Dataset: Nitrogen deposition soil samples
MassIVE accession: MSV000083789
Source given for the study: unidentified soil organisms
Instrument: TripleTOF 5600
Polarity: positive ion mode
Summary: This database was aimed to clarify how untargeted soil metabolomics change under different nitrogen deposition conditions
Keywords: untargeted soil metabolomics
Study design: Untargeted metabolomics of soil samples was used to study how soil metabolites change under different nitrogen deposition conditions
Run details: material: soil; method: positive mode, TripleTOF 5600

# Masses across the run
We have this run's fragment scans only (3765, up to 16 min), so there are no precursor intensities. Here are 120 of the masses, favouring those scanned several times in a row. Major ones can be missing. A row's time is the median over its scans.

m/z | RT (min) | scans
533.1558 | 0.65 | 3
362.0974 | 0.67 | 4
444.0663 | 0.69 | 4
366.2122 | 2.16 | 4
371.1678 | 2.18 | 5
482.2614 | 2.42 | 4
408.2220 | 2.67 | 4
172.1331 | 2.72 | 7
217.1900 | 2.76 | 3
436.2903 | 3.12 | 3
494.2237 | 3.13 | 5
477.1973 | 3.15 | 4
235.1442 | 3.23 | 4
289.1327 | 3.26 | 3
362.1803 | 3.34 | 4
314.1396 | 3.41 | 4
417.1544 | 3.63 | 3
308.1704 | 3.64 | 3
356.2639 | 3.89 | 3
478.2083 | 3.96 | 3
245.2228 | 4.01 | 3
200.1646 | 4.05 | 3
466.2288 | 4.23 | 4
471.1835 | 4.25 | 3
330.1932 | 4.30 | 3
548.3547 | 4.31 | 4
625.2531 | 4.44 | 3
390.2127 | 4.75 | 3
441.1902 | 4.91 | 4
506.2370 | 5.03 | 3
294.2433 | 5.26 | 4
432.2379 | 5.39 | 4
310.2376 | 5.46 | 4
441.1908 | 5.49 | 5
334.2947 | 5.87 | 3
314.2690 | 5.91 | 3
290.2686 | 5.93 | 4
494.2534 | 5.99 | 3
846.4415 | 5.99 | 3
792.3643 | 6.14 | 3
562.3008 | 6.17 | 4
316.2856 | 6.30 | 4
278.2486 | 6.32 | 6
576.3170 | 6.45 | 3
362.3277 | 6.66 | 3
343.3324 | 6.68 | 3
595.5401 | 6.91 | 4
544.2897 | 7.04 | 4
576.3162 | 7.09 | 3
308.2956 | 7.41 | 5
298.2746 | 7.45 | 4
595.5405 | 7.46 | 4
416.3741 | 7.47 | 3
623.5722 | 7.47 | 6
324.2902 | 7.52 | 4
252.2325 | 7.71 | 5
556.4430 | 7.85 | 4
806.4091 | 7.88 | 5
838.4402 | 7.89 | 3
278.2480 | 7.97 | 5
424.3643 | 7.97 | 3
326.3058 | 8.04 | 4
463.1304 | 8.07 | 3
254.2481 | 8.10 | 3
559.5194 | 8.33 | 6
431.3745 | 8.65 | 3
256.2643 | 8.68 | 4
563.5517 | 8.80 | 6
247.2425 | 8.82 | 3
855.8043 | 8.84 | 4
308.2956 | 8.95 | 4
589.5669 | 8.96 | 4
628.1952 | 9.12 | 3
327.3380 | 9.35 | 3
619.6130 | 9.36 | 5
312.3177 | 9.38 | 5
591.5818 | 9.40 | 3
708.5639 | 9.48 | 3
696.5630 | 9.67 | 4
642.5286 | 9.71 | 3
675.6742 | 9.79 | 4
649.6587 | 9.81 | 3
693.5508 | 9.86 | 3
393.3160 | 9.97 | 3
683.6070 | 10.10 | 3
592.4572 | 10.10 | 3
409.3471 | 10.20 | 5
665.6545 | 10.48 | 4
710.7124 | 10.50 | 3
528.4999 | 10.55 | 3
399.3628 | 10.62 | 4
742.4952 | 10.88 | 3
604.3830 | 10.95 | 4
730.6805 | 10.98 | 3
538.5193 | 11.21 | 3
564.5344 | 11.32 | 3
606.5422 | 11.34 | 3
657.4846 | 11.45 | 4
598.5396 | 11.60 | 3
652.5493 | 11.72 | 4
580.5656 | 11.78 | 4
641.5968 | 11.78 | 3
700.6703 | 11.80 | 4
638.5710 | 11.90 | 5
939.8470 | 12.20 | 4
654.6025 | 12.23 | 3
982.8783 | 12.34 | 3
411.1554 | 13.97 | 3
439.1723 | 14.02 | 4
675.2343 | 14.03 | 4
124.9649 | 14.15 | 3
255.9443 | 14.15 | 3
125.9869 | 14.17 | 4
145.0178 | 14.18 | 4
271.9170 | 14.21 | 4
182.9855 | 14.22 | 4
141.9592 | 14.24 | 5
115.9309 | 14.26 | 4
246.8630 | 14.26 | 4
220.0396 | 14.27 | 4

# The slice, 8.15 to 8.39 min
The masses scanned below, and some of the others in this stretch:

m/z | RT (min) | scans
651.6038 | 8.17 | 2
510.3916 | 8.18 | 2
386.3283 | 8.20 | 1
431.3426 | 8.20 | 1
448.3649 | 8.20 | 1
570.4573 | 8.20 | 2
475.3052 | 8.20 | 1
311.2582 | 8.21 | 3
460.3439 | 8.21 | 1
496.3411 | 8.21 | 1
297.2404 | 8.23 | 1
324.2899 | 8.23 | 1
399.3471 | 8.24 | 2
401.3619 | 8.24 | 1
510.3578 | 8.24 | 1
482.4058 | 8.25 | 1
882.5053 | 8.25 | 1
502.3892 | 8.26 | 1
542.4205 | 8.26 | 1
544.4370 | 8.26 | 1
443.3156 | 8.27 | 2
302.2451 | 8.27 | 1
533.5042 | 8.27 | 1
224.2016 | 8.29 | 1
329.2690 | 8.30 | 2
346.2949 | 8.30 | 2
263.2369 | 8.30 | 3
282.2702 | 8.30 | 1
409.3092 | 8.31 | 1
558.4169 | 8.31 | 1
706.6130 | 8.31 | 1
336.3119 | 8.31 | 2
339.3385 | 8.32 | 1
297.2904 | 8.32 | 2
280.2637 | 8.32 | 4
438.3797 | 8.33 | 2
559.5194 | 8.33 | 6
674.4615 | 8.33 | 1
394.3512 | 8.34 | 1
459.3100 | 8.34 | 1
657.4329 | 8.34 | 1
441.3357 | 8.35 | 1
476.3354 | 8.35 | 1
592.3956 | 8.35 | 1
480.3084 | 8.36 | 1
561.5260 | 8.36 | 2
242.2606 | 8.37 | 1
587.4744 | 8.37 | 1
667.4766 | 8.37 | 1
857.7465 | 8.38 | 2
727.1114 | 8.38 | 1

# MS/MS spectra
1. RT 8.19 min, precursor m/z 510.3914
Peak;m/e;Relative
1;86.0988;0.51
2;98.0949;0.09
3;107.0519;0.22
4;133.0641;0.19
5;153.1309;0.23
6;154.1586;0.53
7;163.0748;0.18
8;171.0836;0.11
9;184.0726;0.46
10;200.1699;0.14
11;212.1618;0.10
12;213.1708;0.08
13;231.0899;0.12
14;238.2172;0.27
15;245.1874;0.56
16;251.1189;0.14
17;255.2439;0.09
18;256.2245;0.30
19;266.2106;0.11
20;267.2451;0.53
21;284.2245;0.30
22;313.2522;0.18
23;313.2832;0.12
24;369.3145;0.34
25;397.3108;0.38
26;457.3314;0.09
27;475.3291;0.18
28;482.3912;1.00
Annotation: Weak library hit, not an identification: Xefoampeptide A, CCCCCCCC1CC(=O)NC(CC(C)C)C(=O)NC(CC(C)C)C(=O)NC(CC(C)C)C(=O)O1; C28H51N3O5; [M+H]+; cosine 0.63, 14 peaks. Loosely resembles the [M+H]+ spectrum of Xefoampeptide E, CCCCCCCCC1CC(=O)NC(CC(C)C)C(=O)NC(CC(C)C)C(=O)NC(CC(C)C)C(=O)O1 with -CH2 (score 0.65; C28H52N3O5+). Tentative formulas, best first: C28H52N3O5+ 0.11. Small ions: 154.1586 C10H20N+.

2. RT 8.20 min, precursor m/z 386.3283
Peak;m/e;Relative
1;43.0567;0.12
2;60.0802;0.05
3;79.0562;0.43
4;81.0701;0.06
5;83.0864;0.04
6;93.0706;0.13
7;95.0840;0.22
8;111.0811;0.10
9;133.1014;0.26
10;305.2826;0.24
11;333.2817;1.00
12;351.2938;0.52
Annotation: Tentative composition C22H44NO4+. (p = 0.79).
Fragment ions: 60.0802 = C3H10N+; 81.0701 = C6H9+; 83.0864 = C6H11+; 93.0706 = C7H9+; 111.0811 = C7H11O+; 133.1014 = C10H13+; 305.2826 = C21H37O+; 333.2817 = C22H37O2+ (2 H2O + NH3 lost)

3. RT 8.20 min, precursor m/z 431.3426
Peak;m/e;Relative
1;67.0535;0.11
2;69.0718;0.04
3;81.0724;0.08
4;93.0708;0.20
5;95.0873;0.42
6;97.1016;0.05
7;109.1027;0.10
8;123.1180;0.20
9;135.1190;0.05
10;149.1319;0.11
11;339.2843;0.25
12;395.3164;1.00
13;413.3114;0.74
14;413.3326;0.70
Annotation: Neutral losses: H2O to 413.3326. Small ions: 123.1180 C9H15+, 109.1027 C8H13+, 95.0873 C7H11+, 93.0708 C7H9+.

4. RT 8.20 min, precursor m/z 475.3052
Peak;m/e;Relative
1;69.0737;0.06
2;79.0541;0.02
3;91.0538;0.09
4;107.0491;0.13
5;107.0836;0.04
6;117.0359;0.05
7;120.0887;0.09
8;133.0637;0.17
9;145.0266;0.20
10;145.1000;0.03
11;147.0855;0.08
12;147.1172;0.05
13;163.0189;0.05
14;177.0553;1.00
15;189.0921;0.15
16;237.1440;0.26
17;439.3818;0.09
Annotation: Tentative composition C28H43O6+. (p = 0.61).
Fragment ions: 91.0538 = C7H7+; 107.0491 = C7H7O+; 133.0637 = C9H9O+; 147.1172 = C11H15+; 177.0553 = C10H9O3+; 189.0921 = C12H13O2+
Structure candidates for C28H42O6 [M+H]+, most likely first: COc1cc(C=CC(=O)OCCCCCCCCC=CCCCCCCCC(=O)O)ccc1O (0.16); COC(=O)C=CCCCCCCCCCCCCCCOC(=O)C=Cc1ccc(O)c(OC)c1 (0.03); none of these (0.81)

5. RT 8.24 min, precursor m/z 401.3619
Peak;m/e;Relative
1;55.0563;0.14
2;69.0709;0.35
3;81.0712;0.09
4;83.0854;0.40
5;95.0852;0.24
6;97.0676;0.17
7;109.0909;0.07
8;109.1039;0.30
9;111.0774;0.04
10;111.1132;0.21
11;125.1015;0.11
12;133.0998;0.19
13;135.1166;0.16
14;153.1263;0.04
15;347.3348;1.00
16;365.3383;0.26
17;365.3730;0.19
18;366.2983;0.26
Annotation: C24H49O4+; most likely C24H48O4 as [M+H]+. No structure assigned. (p = 0.72).
Fragment ions: 69.0709 = C5H9+; 81.0712 = C6H9+; 83.0854 = C6H11+; 95.0852 = C7H11+; 133.0998 = C10H13+; 135.1166 = C10H15+; 153.1263 = C10H17O+; 347.3348 = C24H43O+ (3 H2O lost)
Structure candidates for C24H48O4 [M+H]+, most likely first: 11,14-dihydroxytetracosanoic acid, CCCCCCCCCCC(O)CCC(O)CCCCCCCCCC(=O)O (0.05); 13,16-dihydroxytetracosanoic acid, CCCCCCCCC(O)CCC(O)CCCCCCCCCCCC(=O)O (0.04); 10,13-dihydroxytetracosanoic acid, CCCCCCCCCCCC(O)CCC(O)CCCCCCCCC(=O)O (0.04); 14,17-dihydroxytetracosanoic acid, CCCCCCCC(O)CCC(O)CCCCCCCCCCCCC(=O)O (0.03); 12,15-dihydroxytetracosanoic acid, CCCCCCCCCC(O)CCC(O)CCCCCCCCCCC(=O)O (0.03); none of these (0.81)

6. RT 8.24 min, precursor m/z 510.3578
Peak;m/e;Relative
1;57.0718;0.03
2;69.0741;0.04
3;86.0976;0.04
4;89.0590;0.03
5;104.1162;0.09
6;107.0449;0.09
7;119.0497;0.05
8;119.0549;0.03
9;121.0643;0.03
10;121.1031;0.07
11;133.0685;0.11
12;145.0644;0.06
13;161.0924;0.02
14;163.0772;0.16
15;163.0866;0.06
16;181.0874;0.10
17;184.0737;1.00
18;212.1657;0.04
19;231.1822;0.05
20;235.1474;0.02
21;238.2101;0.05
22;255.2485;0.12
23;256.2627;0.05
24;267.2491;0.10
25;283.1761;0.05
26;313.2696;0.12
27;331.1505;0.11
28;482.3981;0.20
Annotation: Tentative composition C25H53NO7P+. (p = 0.57).
Fragment ions: 86.0976 = C5H12N+; 119.0497 = C8H7O+; 145.0644 = C10H9O+; 163.0772 = C10H11O2+; 181.0874 = C10H13O3+; 184.0737 = C5H15NO4P+; 212.1657 = C12H22NO2+; 256.2627 = C16H34NO+

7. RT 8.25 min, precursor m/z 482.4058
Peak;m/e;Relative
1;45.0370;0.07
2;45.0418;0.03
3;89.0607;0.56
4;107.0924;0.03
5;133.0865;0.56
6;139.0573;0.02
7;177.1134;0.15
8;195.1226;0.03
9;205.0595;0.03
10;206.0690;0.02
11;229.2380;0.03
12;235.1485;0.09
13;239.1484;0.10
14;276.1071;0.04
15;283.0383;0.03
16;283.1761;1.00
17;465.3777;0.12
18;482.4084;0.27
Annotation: C25H56NO7+; most likely C25H52O7 as [M+NH4]+. No structure assigned. (p = 0.90).
Fragment ions: 239.1484 = C10H23O6+; 283.1761 = C12H27O7+ (C13H29N lost); 465.3777 = C25H53O7+ (NH3 lost); 482.4084 = C25H56NO7+ (precursor)
Structure candidates for C25H52O7 [M+NH4]+, most likely first: CCCCCCCCCCCCCOCCOCCOCCOCCOCCOCCO (0.28); CCCCCCCCCCCC(C)OCCOCCOCCOCCOCCOCCO (in silico) (0.06); none of these (0.66)

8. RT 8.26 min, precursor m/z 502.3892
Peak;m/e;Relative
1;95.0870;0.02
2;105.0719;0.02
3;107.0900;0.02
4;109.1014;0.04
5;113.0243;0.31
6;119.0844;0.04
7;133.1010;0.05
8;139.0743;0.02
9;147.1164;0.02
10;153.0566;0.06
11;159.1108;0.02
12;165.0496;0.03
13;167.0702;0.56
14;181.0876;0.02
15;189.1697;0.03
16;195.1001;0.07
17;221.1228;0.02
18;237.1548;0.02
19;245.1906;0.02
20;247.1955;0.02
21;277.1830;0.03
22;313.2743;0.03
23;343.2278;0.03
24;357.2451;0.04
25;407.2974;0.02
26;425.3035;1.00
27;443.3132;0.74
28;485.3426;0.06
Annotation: Tentative formulas, best first: C31H52NO4+ 0.77. Under C31H52NO4+: assigned product ions: 443.3132 C28H43O4+, 425.3035 C28H41O3+, 357.2451 C23H33O3+, 195.1001 C11H15O3+, 167.0702 C9H11O3+, 133.1010 C10H13+, 113.0243 C5H5O3+. Neutral losses: C3H9N to 443.3132.

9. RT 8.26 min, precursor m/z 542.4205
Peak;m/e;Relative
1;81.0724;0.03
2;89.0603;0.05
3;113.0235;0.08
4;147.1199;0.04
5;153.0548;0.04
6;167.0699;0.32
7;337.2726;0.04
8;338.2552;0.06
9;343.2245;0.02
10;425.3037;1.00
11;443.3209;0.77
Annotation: Tentative formulas, best first: C34H56NO4+ 0.65. Under C34H56NO4+: fragments: 425.3037 C28H41O3+, 337.2726 C21H37O3+, 167.0699 C9H11O3+, 153.0548 C8H9O3+, 113.0235 C5H5O3+.

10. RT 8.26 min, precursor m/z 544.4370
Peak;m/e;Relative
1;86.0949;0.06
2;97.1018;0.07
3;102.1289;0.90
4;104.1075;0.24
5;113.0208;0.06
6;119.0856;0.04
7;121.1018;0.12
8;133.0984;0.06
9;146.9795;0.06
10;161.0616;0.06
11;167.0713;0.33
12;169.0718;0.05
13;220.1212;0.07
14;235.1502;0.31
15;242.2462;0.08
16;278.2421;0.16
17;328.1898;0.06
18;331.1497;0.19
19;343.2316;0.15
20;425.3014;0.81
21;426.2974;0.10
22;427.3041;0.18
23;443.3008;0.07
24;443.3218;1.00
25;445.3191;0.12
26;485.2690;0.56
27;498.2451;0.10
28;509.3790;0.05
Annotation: Small ions: 121.1018 C9H13+, 104.1075 C5H14NO+, 102.1289 C6H16N+, 97.1018 C7H13+. Possible markers: 104.1075 (choline).

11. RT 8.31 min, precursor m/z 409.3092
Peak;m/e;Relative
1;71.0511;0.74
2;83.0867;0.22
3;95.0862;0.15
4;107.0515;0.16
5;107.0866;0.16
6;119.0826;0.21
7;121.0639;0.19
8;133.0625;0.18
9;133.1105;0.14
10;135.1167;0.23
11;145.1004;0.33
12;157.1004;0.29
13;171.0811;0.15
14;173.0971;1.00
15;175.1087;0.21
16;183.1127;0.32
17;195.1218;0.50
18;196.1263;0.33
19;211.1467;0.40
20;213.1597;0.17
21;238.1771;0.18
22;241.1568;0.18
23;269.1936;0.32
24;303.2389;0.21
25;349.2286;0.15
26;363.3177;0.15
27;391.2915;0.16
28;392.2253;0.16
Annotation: Small ions: 107.0866 C8H11+, 95.0862 C7H11+, 83.0867 C6H11+.

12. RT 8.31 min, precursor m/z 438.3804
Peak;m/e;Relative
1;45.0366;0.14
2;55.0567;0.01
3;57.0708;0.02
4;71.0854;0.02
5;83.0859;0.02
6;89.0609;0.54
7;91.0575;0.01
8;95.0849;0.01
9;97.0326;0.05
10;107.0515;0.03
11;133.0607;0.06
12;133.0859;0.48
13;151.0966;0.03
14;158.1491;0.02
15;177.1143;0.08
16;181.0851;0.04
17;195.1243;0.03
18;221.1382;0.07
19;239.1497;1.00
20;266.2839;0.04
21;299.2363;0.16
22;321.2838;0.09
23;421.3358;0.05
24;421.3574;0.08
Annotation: C23H52NO6+; most likely C23H48O6 as [M+NH4]+. No structure assigned. (p = 0.83). Likely class: Organooxygen compounds.
Fragment ions: 239.1497 = C10H23O6+ (C13H29N lost)
Structure candidates for C23H48O6 [M+NH4]+, most likely first: 2-[2-[2-[2-(2-tridecoxyethoxy)ethoxy]ethoxy]ethoxy]ethanol, CCCCCCCCCCCCCOCCOCCOCCOCCOCCO (0.24); none of these (0.76)

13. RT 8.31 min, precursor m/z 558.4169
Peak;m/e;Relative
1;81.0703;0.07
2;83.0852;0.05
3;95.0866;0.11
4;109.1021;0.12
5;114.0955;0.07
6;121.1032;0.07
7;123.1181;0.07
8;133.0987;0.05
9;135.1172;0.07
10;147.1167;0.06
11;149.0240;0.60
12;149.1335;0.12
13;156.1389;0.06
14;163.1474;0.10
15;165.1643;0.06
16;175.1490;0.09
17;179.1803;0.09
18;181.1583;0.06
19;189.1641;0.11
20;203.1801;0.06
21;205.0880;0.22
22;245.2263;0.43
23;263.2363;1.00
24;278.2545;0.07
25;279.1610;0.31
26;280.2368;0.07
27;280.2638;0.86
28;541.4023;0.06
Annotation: Tentative formulas, best first: C34H56NO5+ 0.60. Under C34H56NO5+: peaks explained: 280.2638 C18H34NO+, 279.1610 C16H23O4+, 263.2363 C18H31O+, 245.2263 C18H29+, 205.0880 C12H13O3+, 203.1801 C15H23+, 189.1641 C14H21+, 181.1583 C12H21O+, 179.1803 C13H23+, 175.1490 C13H19+, 165.1643 C12H21+, 163.1474 C12H19+, 156.1389 C9H18NO+, 149.1335 C11H17+, 149.0240 C8H5O3+, 147.1167 C11H15+, 135.1172 C10H15+, 123.1181 C9H15+, 109.1021 C8H13+, 95.0866 C7H11+, 83.0852 C6H11+, 81.0703 C6H9+.

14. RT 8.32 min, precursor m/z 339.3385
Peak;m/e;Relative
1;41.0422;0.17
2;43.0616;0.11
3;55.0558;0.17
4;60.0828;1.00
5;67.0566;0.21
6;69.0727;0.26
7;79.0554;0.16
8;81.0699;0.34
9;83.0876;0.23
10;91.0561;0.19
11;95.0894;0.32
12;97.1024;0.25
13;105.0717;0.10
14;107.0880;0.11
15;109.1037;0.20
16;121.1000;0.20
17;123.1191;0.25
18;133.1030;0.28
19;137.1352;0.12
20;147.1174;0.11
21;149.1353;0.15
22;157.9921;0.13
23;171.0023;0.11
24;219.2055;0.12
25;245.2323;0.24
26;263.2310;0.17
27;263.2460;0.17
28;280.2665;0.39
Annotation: Tentative composition C21H43N2O+. This scan alone may not settle the call. Much of the strong signal is not assigned to this ion.

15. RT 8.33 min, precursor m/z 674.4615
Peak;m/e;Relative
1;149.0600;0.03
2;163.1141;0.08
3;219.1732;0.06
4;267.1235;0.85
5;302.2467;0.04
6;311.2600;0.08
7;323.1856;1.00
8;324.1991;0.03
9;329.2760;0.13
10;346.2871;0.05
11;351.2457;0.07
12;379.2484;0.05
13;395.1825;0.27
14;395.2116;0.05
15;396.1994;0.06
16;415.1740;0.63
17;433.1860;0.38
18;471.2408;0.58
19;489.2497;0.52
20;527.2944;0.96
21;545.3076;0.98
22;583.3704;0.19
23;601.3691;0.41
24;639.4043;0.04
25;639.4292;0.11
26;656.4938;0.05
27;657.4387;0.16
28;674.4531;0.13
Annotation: [M+NH4]+ of C39H60O8; best candidate, uncertain: CC(C)(C)c1cc(CCC(=O)OCC(CO)(CO)COC(=O)CCc2cc(C(C)(C)C)c(O)c(C(C)(C)C)c2)cc(C(C)(C)C)c1O. (p = 0.70).
Fragment ions: 219.1732 = C15H23O+; 267.1235 = C14H19O5+; 311.2600 = C19H35O3+; 323.1856 = C18H27O5+; 379.2484 = C22H35O5+; 396.1994 = C20H30NO7+; 433.1860 = C23H29O8+; 489.2497 = C27H37O8+ (C12H27N lost); 545.3076 = C31H45O8+ (C8H19N lost); 601.3691 = C35H53O8+ (C4H11N lost); 639.4292 = C39H59O7+ (H2O + NH3 lost); 657.4387 = C39H61O8+ (NH3 lost)
Structure candidates for C39H60O8 [M+NH4]+, most likely first: CC(C)(C)c1cc(CCC(=O)OCC(CO)(CO)COC(=O)CCc2cc(C(C)(C)C)c(O)c(C(C)(C)C)c2)cc(C(C)(C)C)c1O (0.70); none of these (0.30)

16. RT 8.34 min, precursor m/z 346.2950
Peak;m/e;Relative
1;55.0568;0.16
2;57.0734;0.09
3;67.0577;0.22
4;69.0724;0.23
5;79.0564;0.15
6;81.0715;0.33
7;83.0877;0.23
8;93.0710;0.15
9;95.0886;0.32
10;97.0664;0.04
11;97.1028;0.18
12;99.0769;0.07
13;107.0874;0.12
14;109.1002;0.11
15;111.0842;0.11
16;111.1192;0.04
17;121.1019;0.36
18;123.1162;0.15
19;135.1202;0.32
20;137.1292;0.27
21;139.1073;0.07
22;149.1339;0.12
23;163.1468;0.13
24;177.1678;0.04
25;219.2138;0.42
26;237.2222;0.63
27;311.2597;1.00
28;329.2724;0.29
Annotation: Ion formula C19H40NO4+; adduct and structure open. Another ion of the same compound would help confirm this. (p = 0.92).
Fragment ions: 81.0715 = C6H9+; 93.0710 = C7H9+; 97.1028 = C7H13+; 109.1002 = C8H13+; 121.1019 = C9H13+; 123.1162 = C9H15+; 149.1339 = C11H17+; 237.2222 = C16H29O+; 311.2597 = C19H35O3+ (H2O + NH3 lost); 329.2724 = C19H37O4+ (NH3 lost)

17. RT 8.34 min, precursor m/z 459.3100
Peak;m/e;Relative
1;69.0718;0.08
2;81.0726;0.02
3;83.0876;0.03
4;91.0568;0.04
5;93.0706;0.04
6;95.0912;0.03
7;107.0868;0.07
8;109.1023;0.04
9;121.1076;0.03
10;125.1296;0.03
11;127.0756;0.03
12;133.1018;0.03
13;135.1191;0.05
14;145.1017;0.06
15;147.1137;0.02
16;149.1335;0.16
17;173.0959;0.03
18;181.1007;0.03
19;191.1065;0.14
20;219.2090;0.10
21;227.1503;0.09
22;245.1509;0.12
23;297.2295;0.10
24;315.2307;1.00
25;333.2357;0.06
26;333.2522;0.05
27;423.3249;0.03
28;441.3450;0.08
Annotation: Comes out with scan 12, and together they fit one molecule, C23H48O6, as [M+NH4]+ there and [M+K]+ here. From this scan alone: C28H43O5+; most likely C28H42O5 as [M+H]+. No structure assigned. (p = 0.92).
Fragment ions: 107.0868 = C8H11+; 145.1017 = C11H13+; 149.1335 = C11H17+; 191.1065 = C12H15O2+; 219.2090 = C16H27+; 315.2307 = C21H31O2+ (C7H12O3 lost)
Structure candidates for C28H42O5 [M+H]+, most likely first: Chaxine B, CC(C)C(C)C=CC(C)C1CCC2C(=CC(=O)OC3(C)CCC(O)CC3=O)C(=O)CCC21C (0.41); CC(C)C(C)C=CC(C)C1CCC2C(=CC(=O)OC3CCC(C)(O)C(=O)C3)C(=O)CCC21C (0.16); none of these (0.43)

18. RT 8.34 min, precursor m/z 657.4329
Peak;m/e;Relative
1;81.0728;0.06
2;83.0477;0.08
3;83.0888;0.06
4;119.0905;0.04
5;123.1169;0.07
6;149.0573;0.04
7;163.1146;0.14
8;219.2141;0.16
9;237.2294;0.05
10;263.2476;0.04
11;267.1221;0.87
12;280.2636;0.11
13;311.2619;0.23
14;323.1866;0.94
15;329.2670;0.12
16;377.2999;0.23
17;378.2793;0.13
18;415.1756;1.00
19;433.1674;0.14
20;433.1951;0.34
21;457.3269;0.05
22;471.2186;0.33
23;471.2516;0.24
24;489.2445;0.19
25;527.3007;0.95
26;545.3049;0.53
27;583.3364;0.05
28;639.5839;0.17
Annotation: Elutes with scan 15, and the two masses fit one molecule, C39H60O8, as [M+NH4]+ there and [M+H]+ here. That would make the ion C39H61O8+.
Fragment ions: 83.0477 = C5H7O+; 123.1169 = C9H15+; 267.1221 = C14H19O5+; 323.1866 = C18H27O5+; 329.2670 = C19H37O4+; 415.1756 = C23H27O7+; 489.2445 = C27H37O8+ (C12H24 lost); 527.3007 = C31H43O7+ (C8H18O lost)

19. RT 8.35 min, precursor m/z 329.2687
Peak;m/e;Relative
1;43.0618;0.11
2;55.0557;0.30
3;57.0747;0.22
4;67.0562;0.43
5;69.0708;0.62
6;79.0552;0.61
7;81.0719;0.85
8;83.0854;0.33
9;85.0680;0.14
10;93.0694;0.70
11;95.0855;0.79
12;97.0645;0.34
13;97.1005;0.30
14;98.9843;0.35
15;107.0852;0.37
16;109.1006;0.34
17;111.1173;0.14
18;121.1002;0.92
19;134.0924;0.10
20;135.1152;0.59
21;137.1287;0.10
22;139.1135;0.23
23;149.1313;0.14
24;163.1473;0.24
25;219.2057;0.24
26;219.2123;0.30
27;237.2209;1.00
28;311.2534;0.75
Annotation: [M+H]+ of MG 16:1, C19H36O4. (p = 0.95).
Fragment ions: 55.0557 = C4H7+; 69.0708 = C5H9+; 79.0552 = C6H7+; 83.0854 = C6H11+; 93.0694 = C7H9+; 95.0855 = C7H11+; 97.0645 = C6H9O+; 97.1005 = C7H13+; 107.0852 = C8H11+; 109.1006 = C8H13+; 111.1173 = C8H15+; 121.1002 = C9H13+; 139.1135 = C9H15O+ (C10H22O3 lost); 149.1313 = C11H17+; 163.1473 = C12H19+; 219.2123 = C16H27+; 237.2209 = C16H29O+ (C3H8O3 lost)

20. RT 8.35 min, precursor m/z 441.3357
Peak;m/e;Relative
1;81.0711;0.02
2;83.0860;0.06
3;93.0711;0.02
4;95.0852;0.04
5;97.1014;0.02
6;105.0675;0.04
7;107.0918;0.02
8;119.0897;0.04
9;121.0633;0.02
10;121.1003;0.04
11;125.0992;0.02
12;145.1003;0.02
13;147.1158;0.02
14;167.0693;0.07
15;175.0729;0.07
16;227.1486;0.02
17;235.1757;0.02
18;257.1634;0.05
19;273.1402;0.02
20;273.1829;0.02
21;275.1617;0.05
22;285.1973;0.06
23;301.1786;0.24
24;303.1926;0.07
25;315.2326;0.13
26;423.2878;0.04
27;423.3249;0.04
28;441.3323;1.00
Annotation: Tentative formulas, best first: C24H45N2O5+ 0.20. Neutral losses: H2O to 423.3249. Small ions: 97.1014 C7H13+, 93.0711 C7H9+, 83.0860 C6H11+, 81.0711 C6H9+.

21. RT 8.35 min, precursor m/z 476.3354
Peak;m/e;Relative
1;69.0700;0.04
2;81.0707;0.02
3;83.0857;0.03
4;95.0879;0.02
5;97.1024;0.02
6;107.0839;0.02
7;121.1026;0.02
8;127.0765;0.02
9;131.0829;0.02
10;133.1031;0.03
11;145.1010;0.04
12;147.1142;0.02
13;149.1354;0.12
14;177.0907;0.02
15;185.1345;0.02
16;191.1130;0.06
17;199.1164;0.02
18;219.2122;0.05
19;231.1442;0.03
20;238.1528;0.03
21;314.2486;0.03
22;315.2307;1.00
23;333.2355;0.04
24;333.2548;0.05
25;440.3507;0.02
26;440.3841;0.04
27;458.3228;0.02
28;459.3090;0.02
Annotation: Ion formula C23H51KNO6+; adduct and structure open. Another ion of the same compound would help confirm this.

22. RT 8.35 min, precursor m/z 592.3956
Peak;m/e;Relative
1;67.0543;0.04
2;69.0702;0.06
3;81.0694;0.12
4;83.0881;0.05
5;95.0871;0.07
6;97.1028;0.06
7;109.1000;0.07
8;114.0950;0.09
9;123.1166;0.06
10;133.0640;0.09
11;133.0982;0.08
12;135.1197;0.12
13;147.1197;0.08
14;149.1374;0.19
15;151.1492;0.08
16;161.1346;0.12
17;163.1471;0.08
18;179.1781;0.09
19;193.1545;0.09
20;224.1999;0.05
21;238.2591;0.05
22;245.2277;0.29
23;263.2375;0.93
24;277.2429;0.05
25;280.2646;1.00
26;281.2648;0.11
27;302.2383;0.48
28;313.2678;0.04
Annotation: Small ions: 151.1492 C11H19+, 97.1028 C7H13+, 95.0871 C7H11+, 69.0702 C5H9+.

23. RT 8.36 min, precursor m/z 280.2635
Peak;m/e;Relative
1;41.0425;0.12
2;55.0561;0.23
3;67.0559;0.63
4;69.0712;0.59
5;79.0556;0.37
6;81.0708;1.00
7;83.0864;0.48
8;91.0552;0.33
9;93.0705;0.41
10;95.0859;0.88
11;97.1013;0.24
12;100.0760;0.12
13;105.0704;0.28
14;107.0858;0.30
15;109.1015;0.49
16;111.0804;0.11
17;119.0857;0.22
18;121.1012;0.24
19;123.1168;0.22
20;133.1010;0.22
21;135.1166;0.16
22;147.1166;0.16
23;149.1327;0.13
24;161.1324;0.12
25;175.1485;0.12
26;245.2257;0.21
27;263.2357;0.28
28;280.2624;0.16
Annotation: Ion formula C18H34NO+; adduct and structure open. (p = 1.00). Likely class: Fatty Acyls.
Fragment ions: 67.0559 = C5H7+; 69.0712 = C5H9+; 79.0556 = C6H7+; 81.0708 = C6H9+ (C12H25NO lost); 83.0864 = C6H11+ (C12H23NO lost); 91.0552 = C7H7+; 93.0705 = C7H9+ (C11H25NO lost); 95.0859 = C7H11+ (C11H23NO lost); 97.1013 = C7H13+ (C11H21NO lost); 100.0760 = C5H10NO+ (C13H24 lost); 105.0704 = C8H9+; 107.0858 = C8H11+ (C10H23NO lost); 109.1015 = C8H13+ (C10H21NO lost); 111.0804 = C7H11O+ (C11H23N lost); 119.0857 = C9H11+; 121.1012 = C9H13+ (C9H21NO lost); 123.1168 = C9H15+ (C9H19NO lost); 133.1010 = C10H13+; 135.1166 = C10H15+ (C8H19NO lost); 147.1166 = C11H15+; 149.1327 = C11H17+ (C7H17NO lost); 245.2257 = C18H29+ (H2O + NH3 lost); 263.2357 = C18H31O+ (NH3 lost); 280.2624 = C18H34NO+ (precursor)

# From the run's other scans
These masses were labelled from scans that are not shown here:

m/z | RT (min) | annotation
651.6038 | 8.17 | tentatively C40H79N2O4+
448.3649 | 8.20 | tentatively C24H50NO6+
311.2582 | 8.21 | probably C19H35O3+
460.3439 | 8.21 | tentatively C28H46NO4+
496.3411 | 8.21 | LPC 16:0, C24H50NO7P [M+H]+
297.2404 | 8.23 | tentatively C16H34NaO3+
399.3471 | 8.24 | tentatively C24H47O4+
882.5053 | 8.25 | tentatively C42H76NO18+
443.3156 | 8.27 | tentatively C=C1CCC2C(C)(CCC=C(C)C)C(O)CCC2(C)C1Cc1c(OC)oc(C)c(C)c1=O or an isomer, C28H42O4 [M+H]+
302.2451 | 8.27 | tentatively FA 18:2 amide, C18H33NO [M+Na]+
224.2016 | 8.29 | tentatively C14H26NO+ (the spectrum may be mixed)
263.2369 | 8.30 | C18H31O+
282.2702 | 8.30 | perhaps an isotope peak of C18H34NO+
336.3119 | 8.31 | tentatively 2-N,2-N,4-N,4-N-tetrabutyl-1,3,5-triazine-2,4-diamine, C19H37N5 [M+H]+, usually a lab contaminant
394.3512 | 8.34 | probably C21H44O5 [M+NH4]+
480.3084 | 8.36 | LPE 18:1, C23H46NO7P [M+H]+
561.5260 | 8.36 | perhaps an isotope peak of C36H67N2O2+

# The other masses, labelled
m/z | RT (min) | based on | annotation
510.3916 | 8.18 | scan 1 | unlabelled
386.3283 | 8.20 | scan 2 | tentatively C22H44NO4+
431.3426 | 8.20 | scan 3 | unlabelled
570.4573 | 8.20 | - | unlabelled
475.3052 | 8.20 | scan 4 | tentatively C28H43O6+
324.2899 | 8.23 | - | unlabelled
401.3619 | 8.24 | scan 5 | probably C24H48O4 [M+H]+
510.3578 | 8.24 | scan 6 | tentatively C25H53NO7P+
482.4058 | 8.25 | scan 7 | probably C25H52O7 [M+NH4]+
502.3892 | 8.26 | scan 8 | unlabelled
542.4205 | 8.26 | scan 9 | unlabelled
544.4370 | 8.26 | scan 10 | unlabelled
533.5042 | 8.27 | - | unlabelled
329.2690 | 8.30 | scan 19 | MG 16:1, C19H36O4 [M+H]+
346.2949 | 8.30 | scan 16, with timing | probably [M+NH4]+ of the molecule that gives 329.2690 (MG 16:1)
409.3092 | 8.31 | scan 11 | unlabelled
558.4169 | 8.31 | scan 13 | unlabelled
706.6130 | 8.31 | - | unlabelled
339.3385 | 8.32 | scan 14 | tentatively C21H43N2O+ (the spectrum may be mixed)
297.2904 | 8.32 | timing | probably [M+NH4]+ of the molecule that gives 302.2451 (tentatively FA 18:2 amide)
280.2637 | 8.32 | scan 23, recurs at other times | C18H34NO+ (perhaps background, or a peak's tail)
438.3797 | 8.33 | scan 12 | probably C23H48O6 [M+NH4]+
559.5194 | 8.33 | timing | probably [2M+H]+ of the molecule that gives 302.2451 (tentatively FA 18:2 amide)
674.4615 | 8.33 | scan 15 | tentatively CC(C)(C)c1cc(CCC(=O)OCC(CO)(CO)COC(=O)CCc2cc(C(C)(C)C)c(O)c(C(C)(C)C)c2)cc(C(C)(C)C)c1O, C39H60O8 [M+NH4]+, usually a lab contaminant
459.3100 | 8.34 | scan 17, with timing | probably C28H42O5 [M+H]+, though it may just be [M+K]+ of the molecule that gives 438.3797 (C23H48O6)
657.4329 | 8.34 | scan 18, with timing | probably [M+H]+ of the molecule that gives 674.4615 (C39H60O8), usually a lab contaminant
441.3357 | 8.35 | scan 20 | unlabelled
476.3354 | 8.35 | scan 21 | probably C23H51KNO6+
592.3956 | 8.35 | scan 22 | unlabelled
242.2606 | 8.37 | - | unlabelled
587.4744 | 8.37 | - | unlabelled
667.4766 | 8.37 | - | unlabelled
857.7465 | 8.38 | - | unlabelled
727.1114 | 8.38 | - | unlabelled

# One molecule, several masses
- At 8.27 min, 3 masses probably come from one molecule, tentatively FA 18:2 amide (C18H33NO): 302.2451 [M+Na]+, 297.2904 [M+NH4]+ and 559.5194 [2M+H]+.
- At 8.30 min, 2 masses probably come from one molecule, MG 16:1 (C19H36O4): 329.2690 [M+H]+ and 346.2949 [M+NH4]+.
- At 8.33 min, 2 masses probably come from one molecule, tentatively CC(C)(C)c1cc(CCC(=O)OCC(CO)(CO)COC(=O)CCc2cc(C(C)(C)C)c(O)c(C(C)(C)C)c2)cc(C(C)(C)C)c1O (C39H60O8), usually a lab contaminant: 674.4615 [M+NH4]+ and 657.4329 [M+H]+.